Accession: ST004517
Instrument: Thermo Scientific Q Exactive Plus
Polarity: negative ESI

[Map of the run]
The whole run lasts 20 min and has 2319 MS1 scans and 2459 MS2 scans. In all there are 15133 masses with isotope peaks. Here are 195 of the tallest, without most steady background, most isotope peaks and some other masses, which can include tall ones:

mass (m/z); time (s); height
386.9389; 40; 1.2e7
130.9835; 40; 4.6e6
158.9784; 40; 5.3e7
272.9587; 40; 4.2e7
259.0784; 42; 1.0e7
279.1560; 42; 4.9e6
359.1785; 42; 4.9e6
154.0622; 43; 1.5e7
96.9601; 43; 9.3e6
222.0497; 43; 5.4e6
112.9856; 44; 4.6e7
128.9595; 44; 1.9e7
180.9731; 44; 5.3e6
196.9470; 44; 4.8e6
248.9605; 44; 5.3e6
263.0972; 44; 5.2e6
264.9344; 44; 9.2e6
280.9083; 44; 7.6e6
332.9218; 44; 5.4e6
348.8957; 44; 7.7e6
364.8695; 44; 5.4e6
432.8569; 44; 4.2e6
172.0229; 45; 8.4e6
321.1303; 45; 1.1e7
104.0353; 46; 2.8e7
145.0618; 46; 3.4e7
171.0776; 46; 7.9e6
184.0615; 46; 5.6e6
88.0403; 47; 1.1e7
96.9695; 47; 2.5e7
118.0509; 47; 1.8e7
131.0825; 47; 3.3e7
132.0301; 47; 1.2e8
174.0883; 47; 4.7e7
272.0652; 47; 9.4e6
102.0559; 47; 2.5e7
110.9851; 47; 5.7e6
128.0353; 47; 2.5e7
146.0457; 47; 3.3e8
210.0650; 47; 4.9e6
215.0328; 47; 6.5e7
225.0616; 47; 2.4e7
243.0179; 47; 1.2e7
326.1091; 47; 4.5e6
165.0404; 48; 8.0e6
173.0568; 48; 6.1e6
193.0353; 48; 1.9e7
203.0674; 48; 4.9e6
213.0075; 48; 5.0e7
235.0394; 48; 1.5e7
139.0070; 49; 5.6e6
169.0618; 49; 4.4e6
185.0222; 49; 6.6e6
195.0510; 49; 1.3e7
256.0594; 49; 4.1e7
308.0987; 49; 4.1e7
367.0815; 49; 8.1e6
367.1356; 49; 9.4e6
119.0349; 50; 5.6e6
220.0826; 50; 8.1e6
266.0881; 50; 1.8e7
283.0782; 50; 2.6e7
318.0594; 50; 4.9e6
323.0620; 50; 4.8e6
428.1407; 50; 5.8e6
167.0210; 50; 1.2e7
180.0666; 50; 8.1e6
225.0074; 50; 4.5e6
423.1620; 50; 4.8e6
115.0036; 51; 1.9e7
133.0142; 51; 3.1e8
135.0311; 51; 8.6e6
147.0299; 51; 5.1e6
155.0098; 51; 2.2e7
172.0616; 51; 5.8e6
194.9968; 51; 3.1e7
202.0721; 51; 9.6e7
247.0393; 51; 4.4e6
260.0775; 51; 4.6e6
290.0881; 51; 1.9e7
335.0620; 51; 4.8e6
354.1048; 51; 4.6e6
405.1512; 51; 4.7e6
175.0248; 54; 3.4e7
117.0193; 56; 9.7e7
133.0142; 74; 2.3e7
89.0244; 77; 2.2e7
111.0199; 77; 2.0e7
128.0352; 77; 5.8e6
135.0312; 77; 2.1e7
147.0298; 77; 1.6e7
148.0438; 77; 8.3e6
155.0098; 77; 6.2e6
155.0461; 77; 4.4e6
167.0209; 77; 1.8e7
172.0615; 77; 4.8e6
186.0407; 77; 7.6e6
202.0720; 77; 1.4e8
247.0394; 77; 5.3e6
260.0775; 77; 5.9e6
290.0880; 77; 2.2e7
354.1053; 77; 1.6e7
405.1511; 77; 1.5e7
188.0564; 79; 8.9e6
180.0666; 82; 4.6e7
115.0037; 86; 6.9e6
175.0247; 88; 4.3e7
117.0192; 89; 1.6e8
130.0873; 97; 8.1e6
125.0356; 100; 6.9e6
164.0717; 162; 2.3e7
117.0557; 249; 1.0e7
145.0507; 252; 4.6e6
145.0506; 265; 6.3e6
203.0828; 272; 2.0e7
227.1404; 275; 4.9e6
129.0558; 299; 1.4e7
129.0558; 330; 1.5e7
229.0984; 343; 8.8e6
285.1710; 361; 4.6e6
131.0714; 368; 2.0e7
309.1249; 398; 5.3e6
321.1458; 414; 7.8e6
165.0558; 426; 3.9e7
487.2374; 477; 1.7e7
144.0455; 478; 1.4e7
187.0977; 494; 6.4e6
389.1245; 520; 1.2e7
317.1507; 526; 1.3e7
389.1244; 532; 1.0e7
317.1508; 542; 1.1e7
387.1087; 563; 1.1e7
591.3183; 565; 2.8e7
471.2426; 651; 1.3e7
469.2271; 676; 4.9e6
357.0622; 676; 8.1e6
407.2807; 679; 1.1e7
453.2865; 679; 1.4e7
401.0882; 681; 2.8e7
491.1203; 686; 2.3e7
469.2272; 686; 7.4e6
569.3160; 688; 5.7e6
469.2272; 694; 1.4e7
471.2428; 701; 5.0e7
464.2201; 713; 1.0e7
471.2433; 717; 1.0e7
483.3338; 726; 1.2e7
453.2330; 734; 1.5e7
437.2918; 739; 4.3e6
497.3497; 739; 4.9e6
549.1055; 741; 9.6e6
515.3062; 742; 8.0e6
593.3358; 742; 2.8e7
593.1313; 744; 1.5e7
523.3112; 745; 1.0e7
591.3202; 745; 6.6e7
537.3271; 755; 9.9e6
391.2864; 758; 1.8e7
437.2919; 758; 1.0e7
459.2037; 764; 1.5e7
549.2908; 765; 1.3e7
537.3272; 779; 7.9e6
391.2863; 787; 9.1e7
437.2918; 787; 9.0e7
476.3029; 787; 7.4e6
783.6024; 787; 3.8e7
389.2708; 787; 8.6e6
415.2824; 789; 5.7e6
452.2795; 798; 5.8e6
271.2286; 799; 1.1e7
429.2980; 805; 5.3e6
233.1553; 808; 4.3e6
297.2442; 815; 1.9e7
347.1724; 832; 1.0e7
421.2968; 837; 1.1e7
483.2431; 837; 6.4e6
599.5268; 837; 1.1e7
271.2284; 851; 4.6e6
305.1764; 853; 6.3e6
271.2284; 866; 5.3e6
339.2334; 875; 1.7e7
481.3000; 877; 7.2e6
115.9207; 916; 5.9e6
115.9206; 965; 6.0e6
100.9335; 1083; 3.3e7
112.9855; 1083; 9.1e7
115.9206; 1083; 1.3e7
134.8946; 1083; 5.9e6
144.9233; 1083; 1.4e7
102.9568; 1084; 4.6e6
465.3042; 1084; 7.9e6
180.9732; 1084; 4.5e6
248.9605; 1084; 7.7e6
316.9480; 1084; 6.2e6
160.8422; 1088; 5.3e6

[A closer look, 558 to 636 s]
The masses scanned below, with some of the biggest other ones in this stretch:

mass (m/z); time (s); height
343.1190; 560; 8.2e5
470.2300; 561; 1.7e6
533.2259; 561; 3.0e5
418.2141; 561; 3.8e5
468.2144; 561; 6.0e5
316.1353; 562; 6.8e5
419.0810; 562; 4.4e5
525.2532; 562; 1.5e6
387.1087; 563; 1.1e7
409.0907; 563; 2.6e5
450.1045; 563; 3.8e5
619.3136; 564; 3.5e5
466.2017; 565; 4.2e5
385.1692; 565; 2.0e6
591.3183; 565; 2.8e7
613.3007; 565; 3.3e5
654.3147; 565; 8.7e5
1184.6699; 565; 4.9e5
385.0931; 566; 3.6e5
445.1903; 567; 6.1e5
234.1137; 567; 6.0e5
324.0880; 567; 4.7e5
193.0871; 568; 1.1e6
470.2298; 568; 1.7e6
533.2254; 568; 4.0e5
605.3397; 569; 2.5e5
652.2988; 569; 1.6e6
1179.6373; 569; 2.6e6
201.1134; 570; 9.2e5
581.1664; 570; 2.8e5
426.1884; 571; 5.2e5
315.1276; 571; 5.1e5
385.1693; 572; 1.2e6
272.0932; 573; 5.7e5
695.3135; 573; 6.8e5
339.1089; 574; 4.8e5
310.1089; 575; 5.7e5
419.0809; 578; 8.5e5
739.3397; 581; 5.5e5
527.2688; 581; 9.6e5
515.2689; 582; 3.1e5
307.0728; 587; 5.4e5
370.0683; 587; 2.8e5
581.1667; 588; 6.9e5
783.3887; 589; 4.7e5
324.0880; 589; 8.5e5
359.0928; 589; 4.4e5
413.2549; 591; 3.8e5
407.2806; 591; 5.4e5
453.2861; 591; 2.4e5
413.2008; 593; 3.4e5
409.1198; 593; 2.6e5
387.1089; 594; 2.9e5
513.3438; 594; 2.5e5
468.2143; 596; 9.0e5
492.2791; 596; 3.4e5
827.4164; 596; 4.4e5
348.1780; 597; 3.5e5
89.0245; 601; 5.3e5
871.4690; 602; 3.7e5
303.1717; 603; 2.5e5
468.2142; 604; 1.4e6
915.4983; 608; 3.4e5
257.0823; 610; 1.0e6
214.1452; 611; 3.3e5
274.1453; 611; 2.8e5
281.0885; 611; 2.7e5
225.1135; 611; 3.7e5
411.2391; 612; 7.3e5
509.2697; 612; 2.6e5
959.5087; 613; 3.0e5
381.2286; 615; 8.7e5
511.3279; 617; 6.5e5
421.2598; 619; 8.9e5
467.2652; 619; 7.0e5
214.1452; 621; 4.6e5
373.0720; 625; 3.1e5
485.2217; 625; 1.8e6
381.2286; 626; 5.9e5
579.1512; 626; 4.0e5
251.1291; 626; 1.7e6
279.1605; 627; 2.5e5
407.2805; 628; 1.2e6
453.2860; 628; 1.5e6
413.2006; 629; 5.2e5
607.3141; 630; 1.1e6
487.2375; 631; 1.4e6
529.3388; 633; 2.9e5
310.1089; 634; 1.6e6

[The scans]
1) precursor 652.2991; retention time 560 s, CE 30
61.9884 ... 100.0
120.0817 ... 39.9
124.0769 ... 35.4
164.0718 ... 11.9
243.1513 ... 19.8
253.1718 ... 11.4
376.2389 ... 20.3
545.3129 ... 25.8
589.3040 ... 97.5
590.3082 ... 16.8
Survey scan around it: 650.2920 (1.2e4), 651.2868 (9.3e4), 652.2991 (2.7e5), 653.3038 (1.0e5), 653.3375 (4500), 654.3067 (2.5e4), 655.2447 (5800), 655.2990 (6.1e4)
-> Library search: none. Formula: undetermined.

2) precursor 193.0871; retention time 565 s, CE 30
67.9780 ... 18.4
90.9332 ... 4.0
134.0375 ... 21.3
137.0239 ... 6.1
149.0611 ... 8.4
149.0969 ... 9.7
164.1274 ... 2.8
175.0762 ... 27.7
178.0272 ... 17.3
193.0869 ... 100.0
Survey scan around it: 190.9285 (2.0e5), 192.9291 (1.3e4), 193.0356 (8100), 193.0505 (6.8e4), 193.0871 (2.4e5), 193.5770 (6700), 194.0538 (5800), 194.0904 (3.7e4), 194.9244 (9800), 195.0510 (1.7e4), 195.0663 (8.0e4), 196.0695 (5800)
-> C11H13O3-; most likely C11H14O3 as [M-H]-. No structure assigned.
Assigned peaks:
- 134.0375: C8H6O2-•
- 137.0239: C7H5O3- loss of C4H8
- 149.0611: C9H9O2- loss of C2H4O
- 149.0969: C10H13O- loss of CO2
- 175.0762: C11H11O2- loss of H2O
- 193.0869: C11H13O3- (precursor)

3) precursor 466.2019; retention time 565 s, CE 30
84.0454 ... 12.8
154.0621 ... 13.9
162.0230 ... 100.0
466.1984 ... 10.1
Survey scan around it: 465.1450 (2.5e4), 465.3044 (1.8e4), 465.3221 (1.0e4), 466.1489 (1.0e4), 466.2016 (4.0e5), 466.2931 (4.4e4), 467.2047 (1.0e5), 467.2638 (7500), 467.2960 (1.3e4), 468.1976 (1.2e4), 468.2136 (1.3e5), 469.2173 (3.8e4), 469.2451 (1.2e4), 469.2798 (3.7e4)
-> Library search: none. Tentative formulas, best first: C22H32N3O6S-, score 0.85. If right, neutral C22H33N3O6S, [M-H]-. Under C22H32N3O6S-: fragments: 162.0230 C5H8NO3S-, 154.0621 C6H8N3O2-, 84.0454 C4H6NO-.

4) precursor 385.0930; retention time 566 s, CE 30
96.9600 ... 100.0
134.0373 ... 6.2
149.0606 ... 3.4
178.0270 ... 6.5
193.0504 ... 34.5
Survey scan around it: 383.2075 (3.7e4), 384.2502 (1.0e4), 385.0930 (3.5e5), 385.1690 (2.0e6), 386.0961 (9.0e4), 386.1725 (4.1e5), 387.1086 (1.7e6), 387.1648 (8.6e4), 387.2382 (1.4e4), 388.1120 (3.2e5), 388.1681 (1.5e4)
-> The ion is C20H17O8-. A better scan would help confirm this. The spectrum may be mixed.

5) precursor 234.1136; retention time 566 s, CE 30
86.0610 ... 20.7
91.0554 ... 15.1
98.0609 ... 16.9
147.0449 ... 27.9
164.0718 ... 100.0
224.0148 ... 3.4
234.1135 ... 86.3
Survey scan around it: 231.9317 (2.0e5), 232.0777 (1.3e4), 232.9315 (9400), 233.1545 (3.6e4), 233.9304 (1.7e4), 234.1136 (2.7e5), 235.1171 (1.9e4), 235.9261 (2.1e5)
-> The ion is C13H16NO3-. Class: Carboxylic acids and derivatives.
Assigned peaks:
- 86.0610: C4H8NO-
- 91.0554: C7H7-
- 98.0609: C5H8NO-
- 147.0449: C9H7O2- loss of C4H9NO
- 164.0718: C9H10NO2- loss of C4H6O
- 234.1135: C13H16NO3- (precursor)

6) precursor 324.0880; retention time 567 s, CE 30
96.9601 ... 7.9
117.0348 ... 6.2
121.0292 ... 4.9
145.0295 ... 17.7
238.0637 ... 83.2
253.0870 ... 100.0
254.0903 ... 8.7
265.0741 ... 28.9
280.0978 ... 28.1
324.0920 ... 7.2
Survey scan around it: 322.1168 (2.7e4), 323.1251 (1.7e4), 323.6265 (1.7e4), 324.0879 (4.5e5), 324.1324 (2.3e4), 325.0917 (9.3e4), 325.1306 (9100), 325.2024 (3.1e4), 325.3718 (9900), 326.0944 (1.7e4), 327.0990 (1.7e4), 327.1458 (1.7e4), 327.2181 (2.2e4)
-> C18H14NO5-; most likely C18H15NO5 as [M-H]-. No structure assigned.
Assigned peaks:
- 117.0348: C8H5O-
- 121.0292: C7H5O2-
- 145.0295: C9H5O2-
- 238.0637: C15H10O3-•
- 253.0870: C16H13O3- loss of C2HNO2
- 265.0741: C16H11NO3-•
- 280.0978: C17H14NO3- loss of CO2

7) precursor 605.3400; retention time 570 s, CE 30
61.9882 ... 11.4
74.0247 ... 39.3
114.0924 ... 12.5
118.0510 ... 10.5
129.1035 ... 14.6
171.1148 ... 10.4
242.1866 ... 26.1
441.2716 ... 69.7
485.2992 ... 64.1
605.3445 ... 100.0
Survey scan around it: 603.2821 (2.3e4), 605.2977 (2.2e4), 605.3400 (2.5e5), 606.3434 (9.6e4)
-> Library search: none. Tentative formulas, best first: C27H49N4O11-, score 0.19.

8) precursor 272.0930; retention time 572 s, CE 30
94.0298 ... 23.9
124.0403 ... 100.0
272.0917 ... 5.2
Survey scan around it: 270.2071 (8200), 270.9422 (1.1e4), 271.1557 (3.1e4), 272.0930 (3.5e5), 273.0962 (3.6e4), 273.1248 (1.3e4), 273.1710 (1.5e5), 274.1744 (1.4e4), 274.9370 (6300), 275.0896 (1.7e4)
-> Tentative composition C15H14NO4-.
Assigned peaks:
- 94.0298: C5H4NO-
- 124.0403: C6H6NO2-
- 272.0917: C15H14NO4- (precursor)

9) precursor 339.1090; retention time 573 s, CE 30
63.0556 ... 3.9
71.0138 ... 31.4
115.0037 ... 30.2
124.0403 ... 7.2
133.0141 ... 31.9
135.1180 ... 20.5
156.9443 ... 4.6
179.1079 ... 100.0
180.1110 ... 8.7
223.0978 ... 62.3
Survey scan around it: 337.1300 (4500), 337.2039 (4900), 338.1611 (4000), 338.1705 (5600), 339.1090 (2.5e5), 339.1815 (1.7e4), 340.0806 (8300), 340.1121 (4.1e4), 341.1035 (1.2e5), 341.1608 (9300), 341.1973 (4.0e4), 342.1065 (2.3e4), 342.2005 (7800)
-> C16H19O8-; most likely C16H20O8 as [M-H]-. No structure assigned.
Assigned peaks:
- 71.0138: C3H3O2-
- 115.0037: C4H3O4-
- 133.0141: C4H5O5-
- 135.1180: C10H15-
- 179.1079: C11H15O2-
- 223.0978: C12H15O4-

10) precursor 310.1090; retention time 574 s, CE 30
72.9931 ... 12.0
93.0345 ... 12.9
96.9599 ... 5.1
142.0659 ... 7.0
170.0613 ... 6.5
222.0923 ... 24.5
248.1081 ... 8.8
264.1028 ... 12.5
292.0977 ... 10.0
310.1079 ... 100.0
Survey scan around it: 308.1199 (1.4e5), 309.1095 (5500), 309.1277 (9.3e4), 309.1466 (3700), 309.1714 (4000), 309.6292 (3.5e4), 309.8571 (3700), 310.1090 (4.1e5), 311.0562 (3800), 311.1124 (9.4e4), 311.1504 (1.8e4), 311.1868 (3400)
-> The ion is C18H16NO4-.
Assigned peaks:
- 72.9931: C2HO3-
- 93.0345: C6H5O-
- 142.0659: C10H8N-
- 170.0613: C11H8NO-
- 222.0923: C15H12NO- loss of C3H4O3
- 248.1081: C17H14NO- loss of CH2O3
- 264.1028: C17H14NO2- loss of CH2O2
- 292.0977: C18H14NO3- loss of H2O
- 310.1079: C18H16NO4- (precursor)

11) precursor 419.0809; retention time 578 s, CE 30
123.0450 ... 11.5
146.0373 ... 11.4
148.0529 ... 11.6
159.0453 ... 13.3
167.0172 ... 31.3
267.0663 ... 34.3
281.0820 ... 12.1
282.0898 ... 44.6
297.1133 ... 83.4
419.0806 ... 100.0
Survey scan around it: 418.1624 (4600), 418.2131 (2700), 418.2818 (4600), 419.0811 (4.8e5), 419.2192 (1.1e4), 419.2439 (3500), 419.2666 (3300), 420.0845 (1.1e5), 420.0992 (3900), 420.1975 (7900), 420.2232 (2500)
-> Tentative composition C20H19O8S-.
Assigned peaks:
- 123.0450: C7H7O2-
- 146.0373: C9H6O2-•
- 148.0529: C9H8O2-•
- 159.0453: C10H7O2-
- 167.0172: C8H7O2S-
- 267.0663: C16H11O4-
- 281.0820: C17H13O4-
- 282.0898: C17H14O4-•
- 297.1133: C18H17O4-
- 419.0806: C20H19O8S- (precursor)

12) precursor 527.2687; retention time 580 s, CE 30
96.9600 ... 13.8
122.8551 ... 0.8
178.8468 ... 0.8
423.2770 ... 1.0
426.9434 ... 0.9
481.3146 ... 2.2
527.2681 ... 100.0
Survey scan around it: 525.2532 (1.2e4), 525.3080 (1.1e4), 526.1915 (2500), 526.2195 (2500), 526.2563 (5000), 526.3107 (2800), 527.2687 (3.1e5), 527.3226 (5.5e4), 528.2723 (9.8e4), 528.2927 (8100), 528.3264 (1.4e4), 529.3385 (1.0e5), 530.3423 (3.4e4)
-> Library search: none. Tentative formulas, best first: C27H43O8S-, score 0.67. If right, neutral C27H44O8S, [M-H]-.

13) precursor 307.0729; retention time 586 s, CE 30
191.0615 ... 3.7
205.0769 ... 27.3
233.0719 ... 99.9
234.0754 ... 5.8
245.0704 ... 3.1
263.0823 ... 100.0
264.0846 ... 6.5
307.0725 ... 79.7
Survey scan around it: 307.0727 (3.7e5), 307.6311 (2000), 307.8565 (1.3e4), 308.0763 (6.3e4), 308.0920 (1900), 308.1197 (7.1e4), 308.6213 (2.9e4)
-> [M-H]- of C17H12N2O4, probably Flazin, O=C(O)c1cc2c([nH]c3ccccc32)c(-c2ccc(CO)o2)n1. Class: Harmala alkaloids.
Structure candidates for C17H12N2O4 [M-H]-, most likely first:
- 0.74 Flazin, O=C(O)c1cc2c([nH]c3ccccc32)c(-c2ccc(CO)o2)n1
- 0.26 none of these
Assigned peaks:
- 205.0769: C14H9N2-
- 233.0719: C15H9N2O- loss of C2H2O3
- 263.0823: C16H11N2O2- loss of CO2
- 307.0725: C17H11N2O4- (precursor)

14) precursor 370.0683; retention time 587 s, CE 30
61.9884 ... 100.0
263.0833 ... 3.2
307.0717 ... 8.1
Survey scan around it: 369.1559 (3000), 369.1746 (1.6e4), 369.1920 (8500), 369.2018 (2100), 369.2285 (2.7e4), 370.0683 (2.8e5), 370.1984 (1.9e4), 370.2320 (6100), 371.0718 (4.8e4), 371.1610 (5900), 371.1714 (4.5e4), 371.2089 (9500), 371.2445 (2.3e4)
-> Elutes with scan 13, and together they fit one molecule, C17H12N2O4, as [M-H]- there and [M+NO3]- here. From this scan alone: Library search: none. Tentative formulas, best first: C17H12N3O7-, score 0.62; C15H14F2N3O4S-, score 0.36.

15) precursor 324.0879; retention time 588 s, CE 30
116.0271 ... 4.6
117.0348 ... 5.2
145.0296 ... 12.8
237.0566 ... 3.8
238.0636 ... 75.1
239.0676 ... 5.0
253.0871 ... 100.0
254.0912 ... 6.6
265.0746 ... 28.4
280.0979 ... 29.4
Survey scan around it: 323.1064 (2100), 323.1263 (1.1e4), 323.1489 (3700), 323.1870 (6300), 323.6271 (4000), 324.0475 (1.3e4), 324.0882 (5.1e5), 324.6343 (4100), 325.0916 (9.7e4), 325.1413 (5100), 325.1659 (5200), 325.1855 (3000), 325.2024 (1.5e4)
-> C18H14NO5-; most likely C18H15NO5 as [M-H]-. No structure assigned.
Assigned peaks:
- 117.0348: C8H5O-
- 145.0296: C9H5O2-
- 238.0636: C15H10O3-•
- 253.0871: C16H13O3- loss of C2HNO2
- 265.0746: C16H11NO3-•
- 280.0979: C17H14NO3- loss of CO2

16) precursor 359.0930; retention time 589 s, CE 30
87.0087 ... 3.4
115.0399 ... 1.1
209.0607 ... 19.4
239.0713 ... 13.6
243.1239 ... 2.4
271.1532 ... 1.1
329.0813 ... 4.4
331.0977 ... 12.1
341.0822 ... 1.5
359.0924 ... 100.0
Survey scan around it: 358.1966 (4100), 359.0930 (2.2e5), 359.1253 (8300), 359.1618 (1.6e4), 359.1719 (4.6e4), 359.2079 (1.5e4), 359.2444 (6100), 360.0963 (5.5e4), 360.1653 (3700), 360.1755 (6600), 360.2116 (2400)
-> Tentative composition C22H15O5-.
Assigned peaks:
- 87.0087: C3H3O3-
- 209.0607: C14H9O2-
- 239.0713: C15H11O3-
- 329.0813: C21H13O4- loss of CH2O
- 331.0977: C21H15O4- loss of CO
- 341.0822: C22H13O4- loss of H2O
- 359.0924: C22H15O5- (precursor)

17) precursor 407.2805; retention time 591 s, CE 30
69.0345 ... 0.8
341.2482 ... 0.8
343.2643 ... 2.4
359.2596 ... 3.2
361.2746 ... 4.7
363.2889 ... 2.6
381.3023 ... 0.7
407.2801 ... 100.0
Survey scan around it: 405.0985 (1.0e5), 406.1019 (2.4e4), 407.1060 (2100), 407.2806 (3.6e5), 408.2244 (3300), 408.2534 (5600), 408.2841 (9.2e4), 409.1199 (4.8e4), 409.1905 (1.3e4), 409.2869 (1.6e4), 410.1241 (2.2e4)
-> The ion is C24H39O5-. Class: Steroids and steroid derivatives.
Assigned peaks:
- 69.0345: C4H5O-
- 341.2482: C23H33O2-
- 343.2643: C23H35O2- loss of CH2O2 + H2O
- 359.2596: C23H35O3- loss of CH4O2
- 361.2746: C23H37O3- loss of CH2O2
- 363.2889: C23H39O3- loss of CO2
- 407.2801: C24H39O5- (precursor)

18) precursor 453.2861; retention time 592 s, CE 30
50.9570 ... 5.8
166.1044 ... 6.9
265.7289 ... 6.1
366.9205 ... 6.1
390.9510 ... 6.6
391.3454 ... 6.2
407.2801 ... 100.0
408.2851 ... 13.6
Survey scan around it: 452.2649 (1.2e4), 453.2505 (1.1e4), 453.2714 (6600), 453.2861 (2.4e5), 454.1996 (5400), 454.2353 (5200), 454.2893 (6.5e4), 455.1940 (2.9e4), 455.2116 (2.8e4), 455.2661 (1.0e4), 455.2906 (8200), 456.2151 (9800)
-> The ion is C25H41O7-.
Assigned peaks:
- 407.2801: C24H39O5- loss of CH2O2

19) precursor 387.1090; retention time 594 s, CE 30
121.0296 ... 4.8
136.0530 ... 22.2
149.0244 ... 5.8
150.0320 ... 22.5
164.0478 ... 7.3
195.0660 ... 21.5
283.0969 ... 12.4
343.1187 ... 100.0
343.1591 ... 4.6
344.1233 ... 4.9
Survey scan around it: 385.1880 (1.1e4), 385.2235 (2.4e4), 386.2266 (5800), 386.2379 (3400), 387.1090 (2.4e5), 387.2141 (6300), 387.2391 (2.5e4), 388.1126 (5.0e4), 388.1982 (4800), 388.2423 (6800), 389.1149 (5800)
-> C20H19O8-; most likely C20H20O8 as [M-H]-. No structure assigned.
Assigned peaks:
- 121.0296: C7H5O2-
- 136.0530: C8H8O2-•
- 149.0244: C8H5O3-
- 150.0320: C8H6O3-•
- 195.0660: C10H11O4-
- 283.0969: C17H15O4-
- 343.1187: C19H19O6- loss of CO2

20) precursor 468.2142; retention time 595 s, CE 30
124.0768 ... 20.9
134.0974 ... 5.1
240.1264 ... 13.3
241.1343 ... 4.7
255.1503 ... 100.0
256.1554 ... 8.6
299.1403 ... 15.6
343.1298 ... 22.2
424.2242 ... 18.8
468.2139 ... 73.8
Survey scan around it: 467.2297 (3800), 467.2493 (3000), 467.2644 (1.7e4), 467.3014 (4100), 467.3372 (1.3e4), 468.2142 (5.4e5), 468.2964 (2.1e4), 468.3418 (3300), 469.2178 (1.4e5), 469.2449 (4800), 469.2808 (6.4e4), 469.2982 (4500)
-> The ion is C25H30N3O6-.
Assigned peaks:
- 124.0768: C7H10NO-
- 134.0974: C9H12N-
- 240.1264: C15H16N2O-•
- 241.1343: C15H17N2O-
- 255.1503: C16H19N2O-
- 299.1403: C17H19N2O3-
- 343.1298: C18H19N2O5-
- 424.2242: C24H30N3O4- loss of CO2
- 468.2139: C25H30N3O6- (precursor)

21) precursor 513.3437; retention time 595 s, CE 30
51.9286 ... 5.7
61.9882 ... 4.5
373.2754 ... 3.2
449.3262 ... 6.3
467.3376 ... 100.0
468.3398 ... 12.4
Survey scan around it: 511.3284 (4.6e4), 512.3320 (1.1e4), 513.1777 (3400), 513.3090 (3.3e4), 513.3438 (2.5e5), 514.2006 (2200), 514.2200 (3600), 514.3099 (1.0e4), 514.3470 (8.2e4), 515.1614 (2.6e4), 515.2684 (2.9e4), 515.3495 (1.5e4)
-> The ion is C28H49O8-.
Assigned peaks:
- 449.3262: C27H45O5- loss of CH2O2 + H2O
- 467.3376: C27H47O6- loss of CH2O2

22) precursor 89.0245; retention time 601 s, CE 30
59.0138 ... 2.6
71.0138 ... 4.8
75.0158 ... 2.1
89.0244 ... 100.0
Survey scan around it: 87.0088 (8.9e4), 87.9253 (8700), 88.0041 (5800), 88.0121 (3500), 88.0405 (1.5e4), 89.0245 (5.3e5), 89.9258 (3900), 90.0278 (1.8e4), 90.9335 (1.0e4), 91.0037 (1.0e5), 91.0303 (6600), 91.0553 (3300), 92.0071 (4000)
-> C3H5O3-; most likely C3H6O3 as [M-H]-. No structure assigned.
Assigned peaks:
- 59.0138: C2H3O2- loss of CH2O
- 71.0138: C3H3O2- loss of H2O
- 89.0244: C3H5O3- (precursor)

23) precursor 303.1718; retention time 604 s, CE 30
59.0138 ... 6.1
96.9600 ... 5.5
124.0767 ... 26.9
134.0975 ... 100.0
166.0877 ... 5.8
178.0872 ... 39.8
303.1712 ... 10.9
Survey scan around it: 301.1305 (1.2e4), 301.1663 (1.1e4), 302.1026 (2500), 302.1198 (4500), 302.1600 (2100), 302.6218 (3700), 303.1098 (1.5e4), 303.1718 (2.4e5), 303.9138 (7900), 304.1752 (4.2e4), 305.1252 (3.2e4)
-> Tentative composition C17H23N2O3-.
Assigned peaks:
- 59.0138: C2H3O2-
- 124.0767: C7H10NO-
- 134.0975: C9H12N-
- 166.0877: C9H12NO2-
- 178.0872: C10H12NO2-
- 303.1712: C17H23N2O3- (precursor)

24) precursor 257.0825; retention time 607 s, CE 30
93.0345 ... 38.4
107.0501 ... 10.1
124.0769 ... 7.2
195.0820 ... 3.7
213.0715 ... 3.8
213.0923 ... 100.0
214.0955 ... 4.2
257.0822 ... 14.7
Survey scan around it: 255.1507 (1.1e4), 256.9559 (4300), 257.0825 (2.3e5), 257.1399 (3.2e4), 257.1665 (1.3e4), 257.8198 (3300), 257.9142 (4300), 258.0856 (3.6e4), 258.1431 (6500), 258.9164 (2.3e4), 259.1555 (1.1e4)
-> C15H13O4-; most likely C15H14O4 as [M-H]-. No structure assigned.
Structure candidates for C15H14O4 [M-H]-, most likely first:
- 0.12 Lunularic acid, O=C(O)c1c(O)cccc1CCc1ccc(O)cc1
- 0.88 none of these
Assigned peaks:
- 93.0345: C6H5O-
- 107.0501: C7H7O-
- 213.0923: C14H13O2- loss of CO2
- 257.0822: C15H13O4- (precursor)

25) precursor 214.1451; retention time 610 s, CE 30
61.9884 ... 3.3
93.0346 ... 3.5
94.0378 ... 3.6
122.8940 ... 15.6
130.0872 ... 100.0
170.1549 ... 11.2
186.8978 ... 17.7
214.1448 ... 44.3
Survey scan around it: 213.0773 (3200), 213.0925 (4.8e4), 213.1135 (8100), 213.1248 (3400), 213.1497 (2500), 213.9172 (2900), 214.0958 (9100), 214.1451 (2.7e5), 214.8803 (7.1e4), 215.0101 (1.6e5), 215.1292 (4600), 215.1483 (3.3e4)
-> C11H20NO3-; most likely C11H21NO3 as [M-H]-. No structure assigned.
Assigned peaks:
- 130.0872: C6H12NO2- loss of C5H8O
- 170.1549: C10H20NO- loss of CO2
- 214.1448: C11H20NO3- (precursor)

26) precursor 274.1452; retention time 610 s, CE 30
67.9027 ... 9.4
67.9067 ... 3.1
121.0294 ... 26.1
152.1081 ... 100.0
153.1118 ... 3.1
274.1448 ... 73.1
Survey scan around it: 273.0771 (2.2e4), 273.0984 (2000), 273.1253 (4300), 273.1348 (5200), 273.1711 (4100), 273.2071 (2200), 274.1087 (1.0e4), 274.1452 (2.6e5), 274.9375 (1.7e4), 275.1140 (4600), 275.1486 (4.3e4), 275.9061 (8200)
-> The ion is C16H20NO3-.
Assigned peaks:
- 121.0294: C7H5O2-
- 152.1081: C9H14NO-
- 274.1448: C16H20NO3- (precursor)

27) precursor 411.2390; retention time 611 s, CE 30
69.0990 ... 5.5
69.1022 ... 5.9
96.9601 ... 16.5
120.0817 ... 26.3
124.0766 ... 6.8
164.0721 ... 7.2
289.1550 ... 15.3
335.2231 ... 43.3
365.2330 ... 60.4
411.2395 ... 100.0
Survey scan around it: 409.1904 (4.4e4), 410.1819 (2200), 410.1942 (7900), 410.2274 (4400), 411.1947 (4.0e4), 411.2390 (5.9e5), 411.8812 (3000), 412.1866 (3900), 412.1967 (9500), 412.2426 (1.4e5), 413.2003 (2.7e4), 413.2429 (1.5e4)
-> The ion is C22H35O7-. Class: Steroids and steroid derivatives.
Assigned peaks:
- 335.2231: C20H31O4- loss of C2H4O3
- 365.2330: C21H33O5- loss of CH2O2
- 411.2395: C22H35O7- (precursor)

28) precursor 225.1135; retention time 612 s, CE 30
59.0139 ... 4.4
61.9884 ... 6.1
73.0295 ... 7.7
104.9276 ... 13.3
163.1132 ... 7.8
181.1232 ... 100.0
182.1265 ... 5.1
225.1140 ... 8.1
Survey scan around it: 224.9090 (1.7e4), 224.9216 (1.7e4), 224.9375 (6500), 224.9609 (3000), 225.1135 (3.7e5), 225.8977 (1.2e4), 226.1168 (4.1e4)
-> C12H17O4-; most likely C12H18O4 as [M-H]-. No structure assigned.
Structure candidates for C12H18O4 [M-H]-, most likely first:
- 0.15 2,9-dimethyldec-5-ynedioic acid, CC(CCC#CCCC(C)C(=O)O)C(=O)O
- 0.85 none of these
Assigned peaks:
- 59.0139: C2H3O2-
- 73.0295: C3H5O2-
- 163.1132: C11H15O- loss of CH2O3
- 181.1232: C11H17O2- loss of CO2
- 225.1140: C12H17O4- (precursor)

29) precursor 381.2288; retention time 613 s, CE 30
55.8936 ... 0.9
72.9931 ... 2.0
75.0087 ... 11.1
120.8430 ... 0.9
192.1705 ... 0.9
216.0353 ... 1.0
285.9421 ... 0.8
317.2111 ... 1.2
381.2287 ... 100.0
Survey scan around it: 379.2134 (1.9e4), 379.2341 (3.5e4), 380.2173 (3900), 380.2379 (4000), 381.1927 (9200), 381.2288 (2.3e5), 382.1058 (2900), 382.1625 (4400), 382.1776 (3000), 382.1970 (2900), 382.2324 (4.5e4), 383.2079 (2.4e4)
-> The ion is C21H33O6-.
Structure candidates for C21H34O6 [M-H]-, most likely first:
- 0.18 CC12CCC(O)CC1CCC1C2C(O)CC2(C)C1CCC2(O)C(O)C(=O)O
- 0.82 none of these
Assigned peaks:
- 72.9931: C2HO3-
- 75.0087: C2H3O3-
- 317.2111: C20H29O3- loss of CH2O2 + H2O
- 381.2287: C21H33O6- (precursor)

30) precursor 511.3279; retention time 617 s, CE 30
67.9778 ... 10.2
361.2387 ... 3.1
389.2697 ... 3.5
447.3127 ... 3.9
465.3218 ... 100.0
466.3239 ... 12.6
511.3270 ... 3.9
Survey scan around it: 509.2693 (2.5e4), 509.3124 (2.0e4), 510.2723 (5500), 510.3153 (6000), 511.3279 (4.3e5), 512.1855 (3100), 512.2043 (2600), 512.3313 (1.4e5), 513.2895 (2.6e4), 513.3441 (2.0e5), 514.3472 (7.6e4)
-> The ion is C28H47O8-. Class: Steroids and steroid derivatives.
Assigned peaks:
- 465.3218: C27H45O6- loss of CH2O2
- 511.3270: C28H47O8- (precursor)

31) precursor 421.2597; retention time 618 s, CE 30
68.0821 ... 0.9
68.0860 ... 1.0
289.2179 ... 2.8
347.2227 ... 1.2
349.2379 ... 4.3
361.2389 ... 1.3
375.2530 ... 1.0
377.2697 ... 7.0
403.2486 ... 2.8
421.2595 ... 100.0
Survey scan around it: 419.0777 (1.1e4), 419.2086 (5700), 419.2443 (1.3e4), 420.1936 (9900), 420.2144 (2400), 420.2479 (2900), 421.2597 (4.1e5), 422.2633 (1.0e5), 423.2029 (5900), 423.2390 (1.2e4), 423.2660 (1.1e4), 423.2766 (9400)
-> The ion is C24H37O6-.
Assigned peaks:
- 289.2179: C19H29O2-
- 347.2227: C21H31O4- loss of C3H6O2
- 349.2379: C21H33O4- loss of C3H4O2
- 361.2389: C22H33O4- loss of C2H4O2
- 375.2530: C23H35O4- loss of CH2O2
- 377.2697: C23H37O4- loss of CO2
- 403.2486: C24H35O5- loss of H2O
- 421.2595: C24H37O6- (precursor)

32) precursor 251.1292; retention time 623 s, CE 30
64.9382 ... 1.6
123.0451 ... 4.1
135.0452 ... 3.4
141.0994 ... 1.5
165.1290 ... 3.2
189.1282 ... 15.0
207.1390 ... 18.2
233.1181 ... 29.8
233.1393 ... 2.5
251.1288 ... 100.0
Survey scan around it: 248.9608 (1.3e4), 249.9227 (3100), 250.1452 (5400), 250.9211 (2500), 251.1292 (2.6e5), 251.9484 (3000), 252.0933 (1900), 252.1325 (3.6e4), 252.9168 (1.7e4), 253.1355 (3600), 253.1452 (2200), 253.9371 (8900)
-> C14H19O4-; most likely C14H20O4 as [M-H]-. No structure assigned.
Structure candidates for C14H20O4 [M-H]-, most likely first:
- 0.13 O=C(O)CCCCCCCc1cc(O)cc(O)c1 (in silico)
- 0.87 none of these
Assigned peaks:
- 123.0451: C7H7O2-
- 135.0452: C8H7O2-
- 165.1290: C11H17O- loss of C3H2O3
- 189.1282: C13H17O- loss of CH2O3
- 207.1390: C13H19O2- loss of CO2
- 233.1181: C14H17O3- loss of H2O
- 251.1288: C14H19O4- (precursor)

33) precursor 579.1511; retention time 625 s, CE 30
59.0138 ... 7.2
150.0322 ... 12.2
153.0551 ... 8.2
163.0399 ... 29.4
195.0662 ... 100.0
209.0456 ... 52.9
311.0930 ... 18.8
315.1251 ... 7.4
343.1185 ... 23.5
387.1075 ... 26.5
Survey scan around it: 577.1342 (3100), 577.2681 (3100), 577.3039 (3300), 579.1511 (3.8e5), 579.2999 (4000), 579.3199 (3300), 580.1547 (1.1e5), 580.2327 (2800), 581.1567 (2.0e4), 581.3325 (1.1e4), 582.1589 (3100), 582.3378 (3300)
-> Tentative composition C30H27O12-.
Assigned peaks:
- 59.0138: C2H3O2-
- 150.0322: C8H6O3-•
- 153.0551: C8H9O3-
- 163.0399: C9H7O3-
- 195.0662: C10H11O4-
- 209.0456: C10H9O5-
- 311.0930: C18H15O5-
- 343.1185: C19H19O6-
- 387.1075: C20H19O8-

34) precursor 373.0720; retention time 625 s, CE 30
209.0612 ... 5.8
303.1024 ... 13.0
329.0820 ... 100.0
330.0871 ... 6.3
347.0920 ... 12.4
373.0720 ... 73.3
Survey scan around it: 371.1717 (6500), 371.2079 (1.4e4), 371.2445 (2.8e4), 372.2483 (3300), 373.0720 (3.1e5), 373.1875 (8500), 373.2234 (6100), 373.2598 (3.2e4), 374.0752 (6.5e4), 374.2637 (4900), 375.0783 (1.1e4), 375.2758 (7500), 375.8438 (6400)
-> [M-H]- of C22H14O6; best candidate, uncertain: 4-[4-(4-carboxybenzoyl)benzoyl]benzoic acid, O=C(O)c1ccc(C(=O)c2ccc(C(=O)c3ccc(C(=O)O)cc3)cc2)cc1.
Structure candidates for C22H14O6 [M-H]-, most likely first:
- 0.60 4-[4-(4-carboxybenzoyl)benzoyl]benzoic acid, O=C(O)c1ccc(C(=O)c2ccc(C(=O)c3ccc(C(=O)O)cc3)cc2)cc1
- 0.40 none of these
Assigned peaks:
- 209.0612: C14H9O2-
- 329.0820: C21H13O4- loss of CO2
- 373.0720: C22H13O6- (precursor)

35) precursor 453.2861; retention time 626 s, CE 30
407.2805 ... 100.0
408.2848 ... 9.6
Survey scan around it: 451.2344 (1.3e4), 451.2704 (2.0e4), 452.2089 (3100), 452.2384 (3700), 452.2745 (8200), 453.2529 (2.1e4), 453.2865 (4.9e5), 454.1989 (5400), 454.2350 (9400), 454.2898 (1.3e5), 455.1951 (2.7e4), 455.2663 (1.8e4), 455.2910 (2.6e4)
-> The ion is C25H41O7-.
Assigned peaks:
- 407.2805: C24H39O5- loss of CH2O2

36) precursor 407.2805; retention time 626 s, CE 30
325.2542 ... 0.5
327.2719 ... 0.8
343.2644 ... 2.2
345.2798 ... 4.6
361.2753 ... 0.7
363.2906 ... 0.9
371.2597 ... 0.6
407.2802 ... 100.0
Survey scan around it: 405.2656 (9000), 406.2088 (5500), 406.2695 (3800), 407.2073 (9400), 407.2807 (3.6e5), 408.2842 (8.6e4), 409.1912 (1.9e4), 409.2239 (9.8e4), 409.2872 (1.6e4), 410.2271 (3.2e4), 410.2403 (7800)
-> Tentative: cholic acid (C24H40O5, [M-H]-), CC(CCC(=O)O)C1CCC2C3C(O)CC4CC(O)CCC4(C)C3CC(O)C12C, or a close isomer.
Assigned peaks:
- 325.2542: C23H33O-
- 343.2644: C23H35O2- loss of CH2O2 + H2O
- 345.2798: C23H37O2- loss of CH2O3
- 361.2753: C23H37O3- loss of CH2O2
- 363.2906: C23H39O3- loss of CO2
- 371.2597: C24H35O3- loss of 2 H2O
- 407.2802: C24H39O5- (precursor)

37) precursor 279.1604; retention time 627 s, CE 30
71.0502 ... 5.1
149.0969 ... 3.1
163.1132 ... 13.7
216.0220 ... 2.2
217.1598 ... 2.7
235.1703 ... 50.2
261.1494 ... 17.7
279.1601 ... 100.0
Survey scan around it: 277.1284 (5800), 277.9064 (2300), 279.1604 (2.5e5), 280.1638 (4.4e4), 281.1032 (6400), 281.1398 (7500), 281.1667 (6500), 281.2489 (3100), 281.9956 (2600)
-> The ion is C16H23O4-.
Assigned peaks:
- 71.0502: C4H7O-
- 149.0969: C10H13O-
- 163.1132: C11H15O-
- 217.1598: C15H21O- loss of CH2O3
- 235.1703: C15H23O2- loss of CO2
- 261.1494: C16H21O3- loss of H2O
- 279.1601: C16H23O4- (precursor)

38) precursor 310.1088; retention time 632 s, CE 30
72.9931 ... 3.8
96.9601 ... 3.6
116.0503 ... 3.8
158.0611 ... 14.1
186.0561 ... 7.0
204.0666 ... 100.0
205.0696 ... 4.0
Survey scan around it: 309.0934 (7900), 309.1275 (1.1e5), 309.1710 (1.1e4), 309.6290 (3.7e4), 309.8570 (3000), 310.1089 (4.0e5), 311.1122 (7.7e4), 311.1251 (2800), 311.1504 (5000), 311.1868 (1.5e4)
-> The ion is C18H16NO4-.
Assigned peaks:
- 158.0611: C10H8NO-
- 186.0561: C11H8NO2-
- 204.0666: C11H10NO3-

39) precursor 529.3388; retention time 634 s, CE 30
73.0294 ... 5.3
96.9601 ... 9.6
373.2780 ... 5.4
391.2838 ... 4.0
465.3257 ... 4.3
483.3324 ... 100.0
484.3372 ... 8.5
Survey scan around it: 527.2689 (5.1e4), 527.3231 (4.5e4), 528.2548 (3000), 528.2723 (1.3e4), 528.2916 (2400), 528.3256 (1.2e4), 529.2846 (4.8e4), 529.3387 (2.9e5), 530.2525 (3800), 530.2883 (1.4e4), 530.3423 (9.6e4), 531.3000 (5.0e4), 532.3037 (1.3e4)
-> The ion is C28H49O9-.
Assigned peaks:
- 73.0294: C3H5O2-
- 483.3324: C27H47O7- loss of CH2O2

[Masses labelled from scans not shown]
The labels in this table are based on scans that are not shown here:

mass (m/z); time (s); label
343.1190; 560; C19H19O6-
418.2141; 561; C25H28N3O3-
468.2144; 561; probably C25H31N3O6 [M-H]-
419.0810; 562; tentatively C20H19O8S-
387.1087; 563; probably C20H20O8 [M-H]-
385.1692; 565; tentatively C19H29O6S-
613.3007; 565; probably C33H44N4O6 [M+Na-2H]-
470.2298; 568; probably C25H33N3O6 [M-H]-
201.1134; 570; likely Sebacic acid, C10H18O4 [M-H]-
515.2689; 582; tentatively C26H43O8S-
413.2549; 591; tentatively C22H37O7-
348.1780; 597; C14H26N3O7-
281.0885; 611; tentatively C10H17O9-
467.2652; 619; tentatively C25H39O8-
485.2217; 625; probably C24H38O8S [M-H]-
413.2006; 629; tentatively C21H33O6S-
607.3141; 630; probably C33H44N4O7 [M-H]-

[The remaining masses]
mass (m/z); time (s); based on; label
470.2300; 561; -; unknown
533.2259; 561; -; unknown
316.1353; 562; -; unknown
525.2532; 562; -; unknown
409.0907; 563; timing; probably [M+Na-2H]- of the molecule that gives 387.1087 (C20H20O8)
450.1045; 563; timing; probably [M+NO3]- of the molecule that gives 387.1087 (C20H20O8)
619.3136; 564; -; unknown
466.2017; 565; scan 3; unknown
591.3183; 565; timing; probably [M-H]- of the molecule that gives 613.3007 (C33H44N4O6)
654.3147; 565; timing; probably [M+NO3]- of the molecule that gives 613.3007 (C33H44N4O6)
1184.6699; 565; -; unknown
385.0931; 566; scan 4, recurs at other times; probably C20H17O8- (the spectrum may be mixed) (perhaps background, or a peak's tail)
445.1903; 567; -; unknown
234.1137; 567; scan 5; C13H16NO3-
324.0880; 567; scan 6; probably C18H15NO5 [M-H]-
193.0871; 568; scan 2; probably C11H14O3 [M-H]-
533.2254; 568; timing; probably [M+NO3]- of the molecule that gives 470.2298 (C25H33N3O6)
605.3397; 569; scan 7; unknown
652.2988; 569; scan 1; unknown
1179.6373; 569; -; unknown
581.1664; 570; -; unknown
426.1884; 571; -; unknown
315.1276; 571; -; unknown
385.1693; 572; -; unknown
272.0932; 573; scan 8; tentatively C15H14NO4-
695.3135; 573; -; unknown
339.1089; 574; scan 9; probably C16H20O8 [M-H]-
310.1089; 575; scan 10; C18H16NO4-
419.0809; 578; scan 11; tentatively C20H19O8S-
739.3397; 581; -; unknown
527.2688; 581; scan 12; unknown
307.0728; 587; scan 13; likely Flazin, C17H12N2O4 [M-H]-
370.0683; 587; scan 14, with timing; probably [M+NO3]- of the molecule that gives 307.0728 (likely Flazin)
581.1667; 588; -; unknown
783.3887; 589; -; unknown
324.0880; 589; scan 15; probably C18H15NO5 [M-H]-
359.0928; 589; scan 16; tentatively C22H15O5-
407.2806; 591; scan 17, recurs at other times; C24H39O5- (perhaps background, or a peak's tail)
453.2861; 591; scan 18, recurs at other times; C25H41O7- (perhaps background, or a peak's tail)
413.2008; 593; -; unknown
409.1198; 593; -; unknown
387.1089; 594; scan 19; probably C20H20O8 [M-H]-
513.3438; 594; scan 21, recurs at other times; C28H49O8- (perhaps background, or a peak's tail)
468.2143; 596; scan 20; C25H30N3O6-
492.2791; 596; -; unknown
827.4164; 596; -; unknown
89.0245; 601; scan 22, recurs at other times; probably C3H6O3 [M-H]- (perhaps background, or a peak's tail)
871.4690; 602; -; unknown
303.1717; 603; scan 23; tentatively C17H23N2O3-
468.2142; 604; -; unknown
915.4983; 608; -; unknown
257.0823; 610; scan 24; probably C15H14O4 [M-H]-
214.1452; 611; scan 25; probably C11H21NO3 [M-H]-
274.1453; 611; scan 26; C16H20NO3-
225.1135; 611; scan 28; probably C12H18O4 [M-H]-
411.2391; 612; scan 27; C22H35O7-
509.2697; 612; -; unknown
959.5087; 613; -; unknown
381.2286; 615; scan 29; C21H33O6-
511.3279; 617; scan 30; C28H47O8-
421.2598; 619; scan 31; C24H37O6-
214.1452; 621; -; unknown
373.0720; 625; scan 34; tentatively 4-[4-(4-carboxybenzoyl)benzoyl]benzoic acid, C22H14O6 [M-H]-
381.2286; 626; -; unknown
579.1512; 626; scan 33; tentatively C30H27O12-
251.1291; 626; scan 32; probably C14H20O4 [M-H]-
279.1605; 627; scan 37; C16H23O4-
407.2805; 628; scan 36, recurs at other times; tentatively cholic acid or an isomer, C24H40O5 [M-H]- (perhaps background, or a peak's tail)
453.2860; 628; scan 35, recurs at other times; C25H41O7- (perhaps background, or a peak's tail)
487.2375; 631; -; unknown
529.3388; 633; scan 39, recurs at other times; C28H49O9- (perhaps background, or a peak's tail)
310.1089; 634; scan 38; C18H16NO4-

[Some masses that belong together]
- At 563 s, 3 masses probably come from one molecule, C20H20O8: 387.1087 [M-H]-, 450.1045 [M+NO3]- and 409.0907 [M+Na-2H]-.
- At 565 s, 3 masses probably come from one molecule, C33H44N4O6: 613.3007 [M+Na-2H]-, 591.3183 [M-H]- and 654.3147 [M+NO3]-.
- At 568 s, 2 masses probably come from one molecule, C25H33N3O6: 470.2298 [M-H]- and 533.2254 [M+NO3]-.
- At 587 s, 2 masses probably come from one molecule, likely Flazin (C17H12N2O4): 307.0728 [M-H]- and 370.0683 [M+NO3]-.